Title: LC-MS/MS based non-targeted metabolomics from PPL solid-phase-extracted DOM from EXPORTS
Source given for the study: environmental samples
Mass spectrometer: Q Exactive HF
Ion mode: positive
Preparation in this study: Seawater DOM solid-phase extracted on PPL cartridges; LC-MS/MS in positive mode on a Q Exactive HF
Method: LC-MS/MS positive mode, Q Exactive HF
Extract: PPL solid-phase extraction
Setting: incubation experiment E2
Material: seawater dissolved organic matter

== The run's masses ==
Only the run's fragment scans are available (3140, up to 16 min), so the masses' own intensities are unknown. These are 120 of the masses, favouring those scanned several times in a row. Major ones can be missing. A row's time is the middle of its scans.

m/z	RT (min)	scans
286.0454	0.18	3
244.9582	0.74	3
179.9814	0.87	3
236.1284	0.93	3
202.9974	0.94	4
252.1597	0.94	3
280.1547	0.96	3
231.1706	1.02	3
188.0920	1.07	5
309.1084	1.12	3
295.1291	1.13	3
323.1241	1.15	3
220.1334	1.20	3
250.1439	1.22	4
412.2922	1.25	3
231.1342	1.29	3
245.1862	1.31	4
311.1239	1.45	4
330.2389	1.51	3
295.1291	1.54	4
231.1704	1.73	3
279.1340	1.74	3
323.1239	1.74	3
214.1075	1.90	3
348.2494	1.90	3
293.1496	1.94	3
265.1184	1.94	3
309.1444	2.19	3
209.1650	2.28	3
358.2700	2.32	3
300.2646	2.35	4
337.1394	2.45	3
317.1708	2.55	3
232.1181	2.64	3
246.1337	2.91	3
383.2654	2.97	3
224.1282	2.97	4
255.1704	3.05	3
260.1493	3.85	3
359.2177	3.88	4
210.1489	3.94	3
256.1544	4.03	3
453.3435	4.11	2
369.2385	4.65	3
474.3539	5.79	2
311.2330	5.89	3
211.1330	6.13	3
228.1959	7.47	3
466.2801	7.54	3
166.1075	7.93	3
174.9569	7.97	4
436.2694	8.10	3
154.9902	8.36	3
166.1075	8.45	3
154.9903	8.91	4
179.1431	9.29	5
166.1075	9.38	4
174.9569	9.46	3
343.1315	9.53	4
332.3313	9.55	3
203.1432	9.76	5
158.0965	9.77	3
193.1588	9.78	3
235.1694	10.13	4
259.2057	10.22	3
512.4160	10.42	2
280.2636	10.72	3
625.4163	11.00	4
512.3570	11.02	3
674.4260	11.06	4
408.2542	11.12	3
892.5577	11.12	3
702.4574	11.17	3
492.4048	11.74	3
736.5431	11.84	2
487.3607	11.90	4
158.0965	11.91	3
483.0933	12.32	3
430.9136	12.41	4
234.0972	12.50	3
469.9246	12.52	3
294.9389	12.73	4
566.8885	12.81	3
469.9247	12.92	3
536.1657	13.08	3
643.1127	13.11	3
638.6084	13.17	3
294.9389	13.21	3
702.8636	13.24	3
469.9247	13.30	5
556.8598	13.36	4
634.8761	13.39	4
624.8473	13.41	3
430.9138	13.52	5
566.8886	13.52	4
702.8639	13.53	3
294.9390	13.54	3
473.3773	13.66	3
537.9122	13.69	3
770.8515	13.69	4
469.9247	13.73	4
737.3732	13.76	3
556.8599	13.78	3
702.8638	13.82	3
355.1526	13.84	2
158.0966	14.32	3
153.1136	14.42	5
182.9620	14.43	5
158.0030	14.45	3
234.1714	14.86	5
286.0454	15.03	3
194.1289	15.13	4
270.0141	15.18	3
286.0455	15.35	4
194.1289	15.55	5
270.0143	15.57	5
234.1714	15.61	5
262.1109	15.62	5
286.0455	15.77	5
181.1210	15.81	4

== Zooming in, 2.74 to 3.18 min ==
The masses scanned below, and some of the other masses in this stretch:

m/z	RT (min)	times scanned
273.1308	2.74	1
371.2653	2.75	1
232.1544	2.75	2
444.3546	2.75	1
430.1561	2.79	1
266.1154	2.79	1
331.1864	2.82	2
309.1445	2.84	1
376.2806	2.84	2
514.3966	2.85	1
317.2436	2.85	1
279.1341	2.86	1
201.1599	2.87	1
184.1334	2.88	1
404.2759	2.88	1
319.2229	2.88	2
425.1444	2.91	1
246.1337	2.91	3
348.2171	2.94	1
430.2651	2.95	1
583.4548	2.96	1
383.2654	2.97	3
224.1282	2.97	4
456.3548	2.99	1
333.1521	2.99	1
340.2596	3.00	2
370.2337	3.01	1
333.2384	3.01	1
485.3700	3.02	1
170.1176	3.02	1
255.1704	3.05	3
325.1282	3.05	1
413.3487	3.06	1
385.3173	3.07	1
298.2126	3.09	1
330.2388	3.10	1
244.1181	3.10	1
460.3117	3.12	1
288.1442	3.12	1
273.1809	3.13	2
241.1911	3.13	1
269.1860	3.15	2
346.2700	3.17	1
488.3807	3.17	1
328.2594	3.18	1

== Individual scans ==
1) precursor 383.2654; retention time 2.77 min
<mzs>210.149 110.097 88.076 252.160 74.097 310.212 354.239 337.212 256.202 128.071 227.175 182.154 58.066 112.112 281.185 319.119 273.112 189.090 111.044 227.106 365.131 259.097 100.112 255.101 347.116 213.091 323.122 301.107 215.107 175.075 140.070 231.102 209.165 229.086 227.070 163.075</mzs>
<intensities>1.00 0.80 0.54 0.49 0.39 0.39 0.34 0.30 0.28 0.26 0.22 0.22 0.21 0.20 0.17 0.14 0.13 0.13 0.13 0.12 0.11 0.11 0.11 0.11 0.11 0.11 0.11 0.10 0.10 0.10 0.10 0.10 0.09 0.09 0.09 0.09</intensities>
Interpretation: Ion C19H35N4O4+, likely [M+H]+ of C19H34N4O4; structure open. A better scan would help confirm this. Confidence 0.81.
Peak assignments:
  354.239 = C18H32N3O4+
  337.212 = C18H29N2O4+
  252.160 = C14H22NO3+
  210.149 = C12H20NO2+
  209.165 = C12H21N2O+
  189.090 = C10H11N3O+•
  182.154 = C11H20NO+
  175.075 = C11H11O2+
  163.075 = C10H11O2+
  128.071 = C6H10NO2+
  112.112 = C7H14N+
  111.044 = C6H7O2+
  110.097 = C7H12N+
  100.112 = C6H14N+
  88.076 = C4H10NO+
  74.097 = C4H12N+
  58.066 = C3H8N+

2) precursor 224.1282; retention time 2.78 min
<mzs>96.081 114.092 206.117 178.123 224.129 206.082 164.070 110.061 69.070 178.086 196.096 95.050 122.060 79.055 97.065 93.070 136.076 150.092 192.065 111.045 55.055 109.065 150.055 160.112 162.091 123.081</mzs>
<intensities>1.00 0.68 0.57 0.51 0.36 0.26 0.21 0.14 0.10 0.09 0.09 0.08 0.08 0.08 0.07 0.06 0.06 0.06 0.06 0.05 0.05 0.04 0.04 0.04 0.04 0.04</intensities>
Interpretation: The ion is C12H18NO3+. Confidence 1.00.
Peak assignments:
  224.129 = C12H18NO3+ precursor
  206.117 = C12H16NO2+
  178.123 = C11H16NO+
  178.086 = C10H12NO2+
  164.070 = C9H10NO2+
  162.091 = C10H12NO+
  160.112 = C11H14N+
  150.092 = C9H12NO+
  150.055 = C8H8NO2+
  136.076 = C8H10NO+
  123.081 = C8H11O+
  122.060 = C7H8NO+
  114.092 = C6H12NO+
  111.045 = C6H7O2+
  110.061 = C6H8NO+
  109.065 = C7H9O+
  97.065 = C6H9O+
  96.081 = C6H10N+
  95.050 = C6H7O+
  93.070 = C7H9+
  79.055 = C6H7+
  69.070 = C5H9+
  55.055 = C4H7+

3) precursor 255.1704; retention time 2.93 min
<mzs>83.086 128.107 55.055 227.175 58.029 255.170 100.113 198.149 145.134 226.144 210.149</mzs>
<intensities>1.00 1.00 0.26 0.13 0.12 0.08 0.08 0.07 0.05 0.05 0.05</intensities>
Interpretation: The ion is C13H23N2O3+. Confidence 0.99.
Peak assignments:
  255.170 = C13H23N2O3+ precursor
  227.175 = C12H23N2O2+
  226.144 = C12H20NO3+
  210.149 = C12H20NO2+
  198.149 = C11H20NO2+
  145.134 = C7H17N2O+
  128.107 = C7H14NO+
  100.113 = C6H14N+
  83.086 = C6H11+
  58.029 = C2H4NO+
  55.055 = C4H7+

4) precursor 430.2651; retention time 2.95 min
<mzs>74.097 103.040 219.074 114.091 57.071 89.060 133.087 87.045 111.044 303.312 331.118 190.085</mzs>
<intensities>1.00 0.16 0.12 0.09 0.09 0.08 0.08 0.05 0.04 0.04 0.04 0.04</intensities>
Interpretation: Ion formula probably C18H40NO10+. Confidence 0.78.
Peak assignments:
  133.087 = C6H13O3+
  111.044 = C6H7O2+
  103.040 = C4H7O3+
  89.060 = C4H9O2+
  87.045 = C4H7O2+
  57.071 = C4H9+

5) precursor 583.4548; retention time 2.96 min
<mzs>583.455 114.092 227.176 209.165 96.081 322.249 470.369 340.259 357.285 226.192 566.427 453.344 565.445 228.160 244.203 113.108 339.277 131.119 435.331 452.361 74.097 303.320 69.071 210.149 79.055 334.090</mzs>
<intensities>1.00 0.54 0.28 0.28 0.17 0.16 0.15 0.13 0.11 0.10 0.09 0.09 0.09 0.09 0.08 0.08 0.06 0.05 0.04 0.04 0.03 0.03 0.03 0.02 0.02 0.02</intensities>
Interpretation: Ion C30H59N6O5+, likely [M+H]+ of C30H58N6O5; structure open. Confidence 0.72.
Peak assignments:
  583.455 = C30H59N6O5+ precursor
  565.445 = C30H57N6O4+
  453.344 = C24H45N4O4+
  452.361 = C24H46N5O3+
  435.331 = C19H43N6O5+
  340.259 = C16H32N6O2+•
  339.277 = C18H35N4O2+
  322.249 = C16H30N6O+•
  244.203 = C12H26N3O2+
  228.160 = C12H22NO3+
  227.176 = C12H23N2O2+
  226.192 = C12H24N3O+
  209.165 = C12H21N2O+
  131.119 = C6H15N2O+
  114.092 = C6H12NO+
  113.108 = C6H13N2+
  96.081 = C6H10N+
  79.055 = C6H7+
  74.097 = C4H12N+
  69.071 = C5H9+

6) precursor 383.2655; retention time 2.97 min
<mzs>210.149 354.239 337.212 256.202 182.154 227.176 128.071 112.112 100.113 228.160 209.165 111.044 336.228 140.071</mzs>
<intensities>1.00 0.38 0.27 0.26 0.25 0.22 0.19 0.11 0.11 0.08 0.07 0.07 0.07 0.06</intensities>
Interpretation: Ion C19H35N4O4+, likely [M+H]+ of C19H34N4O4; structure open. Confidence 0.87.
Peak assignments:
  256.202 = C13H26N3O2+
  228.160 = C12H22NO3+
  227.176 = C12H23N2O2+
  210.149 = C12H20NO2+
  209.165 = C12H21N2O+
  182.154 = C11H20NO+
  140.071 = C7H10NO2+
  128.071 = C6H10NO2+
  112.112 = C7H14N+
  111.044 = C6H7O2+
  100.113 = C6H14N+

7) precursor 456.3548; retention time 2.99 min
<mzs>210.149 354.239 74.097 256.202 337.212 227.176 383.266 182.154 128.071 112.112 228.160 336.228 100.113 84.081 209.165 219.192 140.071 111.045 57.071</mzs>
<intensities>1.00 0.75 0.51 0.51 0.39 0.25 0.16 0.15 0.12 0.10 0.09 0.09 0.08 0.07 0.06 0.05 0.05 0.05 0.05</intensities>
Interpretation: Small ions: 140.071 C7H10NO2+, 128.071 C6H10NO2+, 112.112 C7H14N+, 100.113 C6H14N+, 84.081 C5H10N+, 74.097 C4H12N+.

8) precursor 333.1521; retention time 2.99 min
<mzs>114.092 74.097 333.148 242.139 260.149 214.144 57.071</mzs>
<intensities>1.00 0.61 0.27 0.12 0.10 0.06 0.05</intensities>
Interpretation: Small ions: 114.092 C6H12NO+, 74.097 C4H12N+.

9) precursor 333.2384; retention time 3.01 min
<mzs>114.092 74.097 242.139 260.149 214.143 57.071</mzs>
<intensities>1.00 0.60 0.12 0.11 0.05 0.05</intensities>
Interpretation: Ion C16H33N2O5+, likely [M+NH4]+ of C16H29NO5; structure open. Confidence 0.87.
Peak assignments:
  260.149 = C12H22NO5+
  114.092 = C6H12NO+
  74.097 = C4H12N+
  57.071 = C4H9+

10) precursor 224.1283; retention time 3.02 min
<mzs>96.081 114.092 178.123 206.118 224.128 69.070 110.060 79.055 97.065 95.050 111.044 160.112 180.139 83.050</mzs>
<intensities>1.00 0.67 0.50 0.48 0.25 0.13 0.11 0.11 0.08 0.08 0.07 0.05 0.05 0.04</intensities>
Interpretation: The ion is C12H18NO3+. Confidence 1.00.
Peak assignments:
  224.128 = C12H18NO3+ precursor
  206.118 = C12H16NO2+
  180.139 = C11H18NO+
  178.123 = C11H16NO+
  160.112 = C11H14N+
  114.092 = C6H12NO+
  111.044 = C6H7O2+
  110.060 = C6H8NO+
  97.065 = C6H9O+
  96.081 = C6H10N+
  95.050 = C6H7O+
  83.050 = C5H7O+
  79.055 = C6H7+
  69.070 = C5H9+

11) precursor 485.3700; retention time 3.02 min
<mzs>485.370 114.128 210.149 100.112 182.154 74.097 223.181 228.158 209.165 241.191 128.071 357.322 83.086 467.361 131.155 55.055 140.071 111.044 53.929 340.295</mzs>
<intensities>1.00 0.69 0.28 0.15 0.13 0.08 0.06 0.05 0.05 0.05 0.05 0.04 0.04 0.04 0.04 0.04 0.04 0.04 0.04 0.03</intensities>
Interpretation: Ion C25H49N4O5+, likely [M+H]+ of C25H48N4O5; structure open. Confidence 0.74.
Peak assignments:
  485.370 = C25H49N4O5+ precursor
  467.361 = C25H47N4O4+
  241.191 = C13H25N2O2+
  223.181 = C13H23N2O+
  210.149 = C12H20NO2+
  209.165 = C12H21N2O+
  182.154 = C11H20NO+
  140.071 = C7H10NO2+
  131.155 = C7H19N2+
  128.071 = C6H10NO2+
  114.128 = C7H16N+
  111.044 = C6H7O2+
  100.112 = C6H14N+
  83.086 = C6H11+
  74.097 = C4H12N+
  55.055 = C4H7+

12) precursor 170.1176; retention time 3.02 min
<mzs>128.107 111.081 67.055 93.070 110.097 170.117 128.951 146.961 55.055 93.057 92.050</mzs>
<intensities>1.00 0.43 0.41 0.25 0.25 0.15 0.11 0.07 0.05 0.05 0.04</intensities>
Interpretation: The ion is C9H16NO2+. Confidence 0.99.
Peak assignments:
  170.117 = C9H16NO2+ precursor
  128.107 = C7H14NO+
  111.081 = C7H11O+
  110.097 = C7H12N+
  93.070 = C7H9+
  92.050 = C6H6N+
  67.055 = C5H7+
  55.055 = C4H7+

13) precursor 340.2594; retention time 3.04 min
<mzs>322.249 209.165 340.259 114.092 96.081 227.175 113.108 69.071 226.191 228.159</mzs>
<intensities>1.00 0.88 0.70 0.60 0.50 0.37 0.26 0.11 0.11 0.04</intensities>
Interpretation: The ion is C18H34N3O3+. Confidence 0.99. Class: Lactams.
Peak assignments:
  340.259 = C18H34N3O3+ precursor
  228.159 = C12H22NO3+
  227.175 = C12H23N2O2+
  226.191 = C12H24N3O+
  209.165 = C12H21N2O+
  114.092 = C6H12NO+
  113.108 = C6H13N2+
  96.081 = C6H10N+
  69.071 = C5H9+

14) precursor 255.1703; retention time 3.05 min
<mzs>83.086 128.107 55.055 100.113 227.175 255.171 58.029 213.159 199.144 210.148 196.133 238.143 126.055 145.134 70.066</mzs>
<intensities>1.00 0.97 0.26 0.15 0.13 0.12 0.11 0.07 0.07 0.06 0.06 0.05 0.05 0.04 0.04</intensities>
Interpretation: The ion is C13H23N2O3+. Confidence 0.99.
Peak assignments:
  255.171 = C13H23N2O3+ precursor
  227.175 = C12H23N2O2+
  199.144 = C10H19N2O2+
  196.133 = C11H18NO2+
  145.134 = C7H17N2O+
  128.107 = C7H14NO+
  126.055 = C6H8NO2+
  100.113 = C6H14N+
  83.086 = C6H11+
  70.066 = C4H8N+
  58.029 = C2H4NO+
  55.055 = C4H7+

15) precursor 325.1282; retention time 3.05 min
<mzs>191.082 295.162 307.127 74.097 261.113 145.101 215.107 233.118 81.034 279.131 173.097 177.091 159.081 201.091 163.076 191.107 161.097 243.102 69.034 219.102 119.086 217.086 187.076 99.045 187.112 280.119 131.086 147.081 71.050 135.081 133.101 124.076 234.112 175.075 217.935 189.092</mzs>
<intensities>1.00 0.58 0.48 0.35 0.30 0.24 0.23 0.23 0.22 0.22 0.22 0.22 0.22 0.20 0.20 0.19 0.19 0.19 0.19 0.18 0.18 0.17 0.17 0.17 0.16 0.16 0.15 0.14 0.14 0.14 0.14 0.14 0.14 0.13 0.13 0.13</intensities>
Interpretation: Ion C16H21O7+, likely [M+H]+ of C16H20O7; structure open. Confidence 0.75.
Peak assignments:
  261.113 = C15H17O4+
  243.102 = C15H15O3+
  233.118 = C14H17O3+
  219.102 = C13H15O3+
  217.086 = C13H13O3+
  215.107 = C14H15O2+
  201.091 = C13H13O2+
  191.107 = C12H15O2+
  189.092 = C12H13O2+
  187.112 = C13H15O+
  187.076 = C12H11O2+
  177.091 = C11H13O2+
  173.097 = C12H13O+
  163.076 = C10H11O2+
  161.097 = C11H13O+
  159.081 = C11H11O+
  147.081 = C10H11O+
  145.101 = C11H13+
  135.081 = C9H11O+
  133.101 = C10H13+
  131.086 = C10H11+
  119.086 = C9H11+
  99.045 = C5H7O2+
  81.034 = C5H5O+
  71.050 = C4H7O+
  69.034 = C4H5O+

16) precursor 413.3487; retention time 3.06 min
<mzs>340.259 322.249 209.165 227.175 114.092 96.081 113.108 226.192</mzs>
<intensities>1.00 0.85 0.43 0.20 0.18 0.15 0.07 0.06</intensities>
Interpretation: Small ions: 114.092 C6H12NO+, 113.108 C6H13N2+, 96.081 C6H10N+.

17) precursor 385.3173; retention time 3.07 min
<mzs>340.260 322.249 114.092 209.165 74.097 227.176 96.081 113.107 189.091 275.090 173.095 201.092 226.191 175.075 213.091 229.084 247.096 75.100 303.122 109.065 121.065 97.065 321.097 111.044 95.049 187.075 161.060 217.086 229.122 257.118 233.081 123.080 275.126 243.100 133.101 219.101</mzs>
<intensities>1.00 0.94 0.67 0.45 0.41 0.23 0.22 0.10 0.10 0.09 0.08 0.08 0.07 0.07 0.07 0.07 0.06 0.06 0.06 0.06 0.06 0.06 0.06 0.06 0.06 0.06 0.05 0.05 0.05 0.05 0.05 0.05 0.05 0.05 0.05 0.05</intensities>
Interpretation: Mass differences fit C2H7N to 340.260. Small ions: 121.065 C8H9O+, 114.092 C6H12NO+, 113.107 C6H13N2+, 111.044 C6H7O2+, 97.065 C6H9O+, 96.081 C6H10N+, 95.049 C6H7O+, 74.097 C4H12N+. Candidate ion formulas, none certain: C20H41N4O3+ 0.16.

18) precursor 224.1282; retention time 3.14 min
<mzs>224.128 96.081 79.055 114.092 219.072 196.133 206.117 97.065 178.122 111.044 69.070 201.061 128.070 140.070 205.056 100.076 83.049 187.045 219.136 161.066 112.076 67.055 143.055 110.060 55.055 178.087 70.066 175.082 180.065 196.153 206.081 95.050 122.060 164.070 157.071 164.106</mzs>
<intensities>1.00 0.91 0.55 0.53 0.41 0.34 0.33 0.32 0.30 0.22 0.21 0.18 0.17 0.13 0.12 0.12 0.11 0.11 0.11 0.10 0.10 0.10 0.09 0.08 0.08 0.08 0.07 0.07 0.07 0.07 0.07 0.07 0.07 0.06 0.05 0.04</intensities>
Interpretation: The ion is C12H18NO3+. A better scan would help confirm this. Confidence 0.95.
Peak assignments:
  224.128 = C12H18NO3+ precursor
  206.117 = C12H16NO2+
  196.133 = C11H18NO2+
  180.065 = C9H10NO3+
  178.122 = C11H16NO+
  178.087 = C10H12NO2+
  140.070 = C7H10NO2+
  128.070 = C6H10NO2+
  122.060 = C7H8NO+
  114.092 = C6H12NO+
  112.076 = C6H10NO+
  111.044 = C6H7O2+
  110.060 = C6H8NO+
  100.076 = C5H10NO+
  97.065 = C6H9O+
  96.081 = C6H10N+
  95.050 = C6H7O+
  83.049 = C5H7O+
  79.055 = C6H7+
  70.066 = C4H8N+
  69.070 = C5H9+
  67.055 = C5H7+
  55.055 = C4H7+

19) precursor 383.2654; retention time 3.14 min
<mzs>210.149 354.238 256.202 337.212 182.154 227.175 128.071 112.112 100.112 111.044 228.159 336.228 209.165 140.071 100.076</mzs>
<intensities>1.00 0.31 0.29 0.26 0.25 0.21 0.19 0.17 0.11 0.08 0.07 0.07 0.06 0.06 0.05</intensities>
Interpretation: Ion C19H35N4O4+, likely [M+H]+ of C19H34N4O4; structure open. Confidence 0.87.
Peak assignments:
  256.202 = C13H26N3O2+
  228.159 = C12H22NO3+
  227.175 = C12H23N2O2+
  210.149 = C12H20NO2+
  209.165 = C12H21N2O+
  182.154 = C11H20NO+
  140.071 = C7H10NO2+
  128.071 = C6H10NO2+
  112.112 = C7H14N+
  111.044 = C6H7O2+
  100.112 = C6H14N+
  100.076 = C5H10NO+

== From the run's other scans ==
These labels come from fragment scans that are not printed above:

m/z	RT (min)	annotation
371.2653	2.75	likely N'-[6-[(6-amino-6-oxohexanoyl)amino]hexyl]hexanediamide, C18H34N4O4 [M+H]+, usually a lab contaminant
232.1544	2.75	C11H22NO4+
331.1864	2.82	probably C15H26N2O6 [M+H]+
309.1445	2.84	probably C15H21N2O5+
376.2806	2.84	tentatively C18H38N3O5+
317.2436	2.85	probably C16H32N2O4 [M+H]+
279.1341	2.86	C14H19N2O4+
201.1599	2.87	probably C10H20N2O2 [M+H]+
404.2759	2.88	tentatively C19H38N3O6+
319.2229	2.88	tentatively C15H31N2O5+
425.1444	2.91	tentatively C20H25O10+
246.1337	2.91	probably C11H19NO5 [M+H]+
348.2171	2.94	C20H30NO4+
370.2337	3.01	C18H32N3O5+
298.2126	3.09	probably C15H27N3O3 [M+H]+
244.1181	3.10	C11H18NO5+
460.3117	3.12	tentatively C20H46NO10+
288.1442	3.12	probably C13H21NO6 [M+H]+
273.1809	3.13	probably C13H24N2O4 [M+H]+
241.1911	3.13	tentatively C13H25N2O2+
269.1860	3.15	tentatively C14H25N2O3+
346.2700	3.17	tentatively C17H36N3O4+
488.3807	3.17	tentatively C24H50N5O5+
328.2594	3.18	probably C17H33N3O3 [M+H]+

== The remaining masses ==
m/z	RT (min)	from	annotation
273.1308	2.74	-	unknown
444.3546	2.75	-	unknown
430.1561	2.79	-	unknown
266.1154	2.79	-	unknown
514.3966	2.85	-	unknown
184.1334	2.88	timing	probably [M+H-NH3]+ of the molecule that gives 201.1599 (C10H20N2O2)
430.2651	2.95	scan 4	tentatively C18H40NO10+
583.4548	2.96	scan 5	probably C30H58N6O5 [M+H]+
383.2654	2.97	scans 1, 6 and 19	probably C19H34N4O4 [M+H]+
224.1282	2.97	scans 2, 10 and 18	C12H18NO3+
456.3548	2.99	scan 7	unknown
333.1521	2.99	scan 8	unknown
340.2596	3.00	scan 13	C18H34N3O3+
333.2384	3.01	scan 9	probably C16H29NO5 [M+NH4]+
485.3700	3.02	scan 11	probably C25H48N4O5 [M+H]+
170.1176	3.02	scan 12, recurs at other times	C9H16NO2+ (perhaps background, or a peak's tail)
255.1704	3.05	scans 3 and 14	C13H23N2O3+
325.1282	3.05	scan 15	probably C16H20O7 [M+H]+
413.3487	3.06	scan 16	unknown
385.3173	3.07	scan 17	unknown
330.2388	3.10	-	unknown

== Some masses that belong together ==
- At 2.87 min, 2 masses probably come from one molecule, C10H20N2O2: 201.1599 [M+H]+ and 184.1334 [M+H-NH3]+.